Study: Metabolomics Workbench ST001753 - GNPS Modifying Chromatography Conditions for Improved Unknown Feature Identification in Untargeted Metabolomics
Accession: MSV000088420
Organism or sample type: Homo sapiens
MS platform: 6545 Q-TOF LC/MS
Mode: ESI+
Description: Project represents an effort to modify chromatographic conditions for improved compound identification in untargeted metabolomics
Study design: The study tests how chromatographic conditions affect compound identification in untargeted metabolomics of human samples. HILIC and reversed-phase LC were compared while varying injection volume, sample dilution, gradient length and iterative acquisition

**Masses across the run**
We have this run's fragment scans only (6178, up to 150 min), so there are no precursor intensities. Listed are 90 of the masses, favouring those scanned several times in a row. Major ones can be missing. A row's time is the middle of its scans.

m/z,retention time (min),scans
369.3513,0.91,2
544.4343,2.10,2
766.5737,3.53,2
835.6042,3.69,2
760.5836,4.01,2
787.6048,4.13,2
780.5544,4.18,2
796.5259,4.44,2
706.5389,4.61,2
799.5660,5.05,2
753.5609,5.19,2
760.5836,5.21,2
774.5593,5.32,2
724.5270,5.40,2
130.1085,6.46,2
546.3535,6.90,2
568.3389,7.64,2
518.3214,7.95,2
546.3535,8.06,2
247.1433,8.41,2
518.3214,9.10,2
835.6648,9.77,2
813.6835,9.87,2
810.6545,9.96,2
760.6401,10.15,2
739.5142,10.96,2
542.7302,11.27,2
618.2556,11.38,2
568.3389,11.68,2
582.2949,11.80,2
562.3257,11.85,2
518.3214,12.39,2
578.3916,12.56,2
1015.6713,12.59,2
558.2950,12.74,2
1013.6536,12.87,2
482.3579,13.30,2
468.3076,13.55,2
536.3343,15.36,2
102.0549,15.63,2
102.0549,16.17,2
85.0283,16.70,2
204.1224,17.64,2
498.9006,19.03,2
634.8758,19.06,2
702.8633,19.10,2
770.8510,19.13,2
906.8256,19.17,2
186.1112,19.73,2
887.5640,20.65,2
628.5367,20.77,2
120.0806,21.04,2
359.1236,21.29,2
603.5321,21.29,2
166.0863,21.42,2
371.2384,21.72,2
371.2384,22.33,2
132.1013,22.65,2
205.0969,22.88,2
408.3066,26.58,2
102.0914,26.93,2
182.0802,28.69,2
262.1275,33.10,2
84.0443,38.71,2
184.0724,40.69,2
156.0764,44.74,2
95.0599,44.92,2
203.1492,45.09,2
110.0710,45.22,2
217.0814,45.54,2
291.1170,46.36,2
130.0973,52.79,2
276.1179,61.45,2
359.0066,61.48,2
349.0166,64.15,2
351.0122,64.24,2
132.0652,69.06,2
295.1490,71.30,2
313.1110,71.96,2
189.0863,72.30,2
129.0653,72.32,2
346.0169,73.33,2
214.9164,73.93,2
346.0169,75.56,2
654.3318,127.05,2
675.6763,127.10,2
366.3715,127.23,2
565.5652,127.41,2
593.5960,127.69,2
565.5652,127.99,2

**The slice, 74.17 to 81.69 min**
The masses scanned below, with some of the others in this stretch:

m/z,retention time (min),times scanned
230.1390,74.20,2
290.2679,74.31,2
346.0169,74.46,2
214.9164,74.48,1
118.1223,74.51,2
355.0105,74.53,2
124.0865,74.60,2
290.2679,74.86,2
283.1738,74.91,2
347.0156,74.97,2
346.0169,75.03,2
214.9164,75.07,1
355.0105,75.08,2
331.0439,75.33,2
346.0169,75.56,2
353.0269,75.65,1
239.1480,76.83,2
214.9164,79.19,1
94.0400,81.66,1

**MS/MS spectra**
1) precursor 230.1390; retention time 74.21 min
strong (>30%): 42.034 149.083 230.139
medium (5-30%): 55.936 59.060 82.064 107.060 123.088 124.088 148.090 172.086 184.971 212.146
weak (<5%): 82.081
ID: Tentative composition C12H16N5+. This spectrum alone may not be enough to confirm it. (p = 0.79).
Peak formulas, by exact mass: 230.139 C12H16N5+ (precursor) | 172.086 C10H10N3+ | 107.060 C6H7N2+ | 59.060 C2H7N2+ | 42.034 C2H4N+
Possible structures for C12H15N5 [M+H]+ (probability): Cc1cc(Nc2cc(C)nc(C)n2)nc(C)n1 (0.15) | Cc1cc(C)nc(Nc2nc(C)cc(C)n2)n1 (0.14) | something else (0.71)

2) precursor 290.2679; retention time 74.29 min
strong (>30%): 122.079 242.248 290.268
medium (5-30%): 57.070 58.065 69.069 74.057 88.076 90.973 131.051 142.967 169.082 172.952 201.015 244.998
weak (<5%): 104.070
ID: Ion C16H36NO3+, likely [M+H]+ of C16H35NO3; structure open. (p = 0.73).
Peak formulas, by exact mass: 290.268 C16H36NO3+ (precursor) | 242.248 C15H32NO+ | 88.076 C4H10NO+ | 69.069 C5H9+ | 58.065 C3H8N+ | 57.070 C4H9+
Possible structures for C16H32O3 [M+NH4]+ (probability): hydroxyhexadecanoate, CCCCCCCCCCCCCCC(O)C(=O)O (0.13) | 16-hydroxypalmitic acid, O=C(O)CCCCCCCCCCCCCCCO (0.04) | something else (0.83)

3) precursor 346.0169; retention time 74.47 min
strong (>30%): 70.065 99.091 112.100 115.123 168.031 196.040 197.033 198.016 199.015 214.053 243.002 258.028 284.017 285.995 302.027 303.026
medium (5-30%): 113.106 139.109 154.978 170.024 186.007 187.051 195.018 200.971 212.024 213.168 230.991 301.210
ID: Losses from the precursor: CO2 to 302.027. By mass alone: 115.123 C6H15N2+, 99.091 C5H11N2+, 70.065 C4H8N+. Commonly read as 70.065 (proline immonium), though other structures fit. No confident formula. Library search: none.

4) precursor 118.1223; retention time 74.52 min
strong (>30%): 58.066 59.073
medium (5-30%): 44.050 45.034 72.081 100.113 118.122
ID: [M+H]+ of C6H15NO, probably N,N-Diethylethanolamine, CCN(CC)CCO. (p = 0.79). Likely class: Organonitrogen compounds.
Peak formulas, by exact mass: 118.122 C6H16NO+ (precursor) | 100.113 C6H14N+ | 72.081 C4H10N+ | 58.066 C3H8N+ | 45.034 C2H5O+ | 44.050 C2H6N+
Possible structures for C6H15NO [M+H]+ (probability): N,N-Diethylethanolamine, CCN(CC)CCO (0.79) | something else (0.21)

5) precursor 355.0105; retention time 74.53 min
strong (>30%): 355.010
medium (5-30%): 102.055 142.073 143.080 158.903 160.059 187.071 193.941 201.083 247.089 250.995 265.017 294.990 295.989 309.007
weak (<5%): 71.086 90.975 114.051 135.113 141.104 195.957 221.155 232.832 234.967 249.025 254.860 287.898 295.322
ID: Tentative composition C15H10ClF2N2O2S+.

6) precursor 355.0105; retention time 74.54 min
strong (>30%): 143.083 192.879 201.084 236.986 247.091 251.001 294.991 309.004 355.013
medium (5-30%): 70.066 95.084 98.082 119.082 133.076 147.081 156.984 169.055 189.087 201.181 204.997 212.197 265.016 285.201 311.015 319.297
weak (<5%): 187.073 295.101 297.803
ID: Losses from the precursor: CH2O2 to 309.004, C2H4O2 to 294.991. By mass alone: 133.076 C8H9N2+, 70.066 C4H8N+. Commonly read as 70.066 (proline immonium), though other structures fit. No confident formula. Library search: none.

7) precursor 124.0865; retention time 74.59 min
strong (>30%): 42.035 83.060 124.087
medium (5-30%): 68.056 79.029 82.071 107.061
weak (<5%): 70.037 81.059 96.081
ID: Tentative composition C6H10N3+. This spectrum alone may not be enough to confirm it.

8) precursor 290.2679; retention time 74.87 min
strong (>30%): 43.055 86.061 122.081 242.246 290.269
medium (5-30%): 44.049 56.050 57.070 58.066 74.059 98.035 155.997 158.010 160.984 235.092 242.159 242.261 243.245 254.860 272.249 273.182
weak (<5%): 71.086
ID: Tentative composition C16H36NO3+.

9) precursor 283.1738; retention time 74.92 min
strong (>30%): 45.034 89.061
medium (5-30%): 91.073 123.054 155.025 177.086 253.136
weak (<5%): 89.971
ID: Tentative composition C12H27O7+. This spectrum alone may not be enough to confirm it.

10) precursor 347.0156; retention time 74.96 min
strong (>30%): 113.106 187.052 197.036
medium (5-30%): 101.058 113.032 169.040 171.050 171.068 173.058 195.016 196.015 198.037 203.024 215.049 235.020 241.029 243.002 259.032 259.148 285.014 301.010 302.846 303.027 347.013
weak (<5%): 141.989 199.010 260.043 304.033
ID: Losses from the precursor: CO2 to 303.027, CH2O2 to 301.010. No confident formula. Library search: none.

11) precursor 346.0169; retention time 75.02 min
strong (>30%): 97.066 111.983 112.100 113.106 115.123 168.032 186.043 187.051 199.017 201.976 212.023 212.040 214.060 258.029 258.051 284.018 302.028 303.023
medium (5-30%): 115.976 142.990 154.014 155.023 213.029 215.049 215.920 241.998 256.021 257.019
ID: Losses from the precursor: CO2 to 302.028. By mass alone: 154.014 C6H4NO4+, 115.123 C6H15N2+. No confident formula. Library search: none.

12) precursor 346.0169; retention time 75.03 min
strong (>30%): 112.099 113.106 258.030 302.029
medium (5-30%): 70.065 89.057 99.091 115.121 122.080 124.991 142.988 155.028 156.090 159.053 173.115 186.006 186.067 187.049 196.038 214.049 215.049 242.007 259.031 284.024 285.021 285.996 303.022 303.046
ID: Losses from the precursor: CO2 to 302.029, C2H4O2 to 285.996. By mass alone: 122.080 C4H12NO3+, 99.091 C5H11N2+, 70.065 C4H8N+. Commonly read as 70.065 (proline immonium), though other structures fit. No confident formula. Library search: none.

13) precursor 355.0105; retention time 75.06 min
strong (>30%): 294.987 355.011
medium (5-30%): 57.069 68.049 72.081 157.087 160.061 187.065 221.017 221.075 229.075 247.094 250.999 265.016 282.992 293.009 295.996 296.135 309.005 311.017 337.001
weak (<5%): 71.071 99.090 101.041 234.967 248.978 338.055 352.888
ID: Tentative composition C15H10ClF2N2O2S+. (p = 0.57).
Peak formulas, by exact mass: 355.011 C15H10ClF2N2O2S+ (precursor) | 337.001 C15H8ClF2N2OS+ | 309.005 C14H8ClF2N2S+ | 294.987 C13H7ClFNO2S+• | 282.992 C12H6ClF2N2S+ | 248.978 C12H6ClO2S+ | 187.065 C11H8FN2+ | 68.049 C4H6N+

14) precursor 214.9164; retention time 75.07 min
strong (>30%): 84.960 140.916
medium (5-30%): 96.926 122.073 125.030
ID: Reads as inorganic or metal-containing ion. (p = 0.80)

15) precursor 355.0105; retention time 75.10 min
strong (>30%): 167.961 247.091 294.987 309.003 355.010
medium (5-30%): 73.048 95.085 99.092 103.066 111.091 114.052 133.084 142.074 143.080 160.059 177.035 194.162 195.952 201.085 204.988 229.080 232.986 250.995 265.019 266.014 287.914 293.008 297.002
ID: By mass alone: 111.091 C6H11N2+, 99.092 C5H11N2+, 95.085 C7H11+. No confident formula. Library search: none.

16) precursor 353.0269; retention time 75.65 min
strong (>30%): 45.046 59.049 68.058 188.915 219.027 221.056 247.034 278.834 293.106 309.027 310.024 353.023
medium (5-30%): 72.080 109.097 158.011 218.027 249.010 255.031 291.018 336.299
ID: By mass alone: 72.080 C4H10N+, 59.049 C3H7O+. No confident formula. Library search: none.

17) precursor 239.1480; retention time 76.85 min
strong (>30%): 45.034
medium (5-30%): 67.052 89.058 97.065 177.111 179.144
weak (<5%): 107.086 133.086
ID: Ion C10H23O6+, likely [M+H]+ of C10H22O6; structure open. (p = 0.95).
Peak formulas, by exact mass: 177.111 C8H17O4+ | 133.086 C6H13O3+ | 97.065 C6H9O+ | 45.034 C2H5O+
Possible structures for C10H22O6 [M+H]+ (probability): pentaethylene glycol, OCCOCCOCCOCCOCCO (0.49) | something else (0.51)

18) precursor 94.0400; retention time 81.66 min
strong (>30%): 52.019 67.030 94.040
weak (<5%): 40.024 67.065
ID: Losses from the precursor: HCN to 67.030. By mass alone: 67.030 C3H3N2+. No confident formula. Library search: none.

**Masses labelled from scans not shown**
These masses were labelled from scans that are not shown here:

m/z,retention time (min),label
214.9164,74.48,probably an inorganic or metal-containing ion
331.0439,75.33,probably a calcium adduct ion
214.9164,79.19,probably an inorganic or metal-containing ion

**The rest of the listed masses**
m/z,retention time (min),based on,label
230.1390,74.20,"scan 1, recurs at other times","tentatively C12H16N5+ (perhaps background, or a peak's tail)"
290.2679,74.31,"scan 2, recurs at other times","probably C16H35NO3 [M+H]+ (perhaps background, or a peak's tail)"
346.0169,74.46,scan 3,unlabelled
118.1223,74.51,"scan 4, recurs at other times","likely N,N-Diethylethanolamine, C6H15NO [M+H]+, usually a lab contaminant (perhaps background, or a peak's tail)"
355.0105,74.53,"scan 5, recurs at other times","tentatively C15H10ClF2N2O2S+ (perhaps background, or a peak's tail)"
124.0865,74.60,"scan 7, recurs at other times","tentatively C6H10N3+ (perhaps background, or a peak's tail)"
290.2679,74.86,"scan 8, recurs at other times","tentatively C16H36NO3+ (perhaps background, or a peak's tail)"
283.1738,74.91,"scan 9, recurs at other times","tentatively C12H27O7+ (perhaps background, or a peak's tail)"
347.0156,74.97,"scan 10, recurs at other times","unlabelled (perhaps background, or a peak's tail)"
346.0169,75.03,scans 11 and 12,unlabelled
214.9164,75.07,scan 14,probably an inorganic or metal-containing ion
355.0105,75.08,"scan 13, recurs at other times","tentatively C15H10ClF2N2O2S+ (perhaps background, or a peak's tail)"
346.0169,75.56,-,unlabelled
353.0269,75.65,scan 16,unlabelled
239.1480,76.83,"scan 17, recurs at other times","probably C10H22O6 [M+H]+ (perhaps background, or a peak's tail)"
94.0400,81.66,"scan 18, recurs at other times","unlabelled (perhaps background, or a peak's tail)"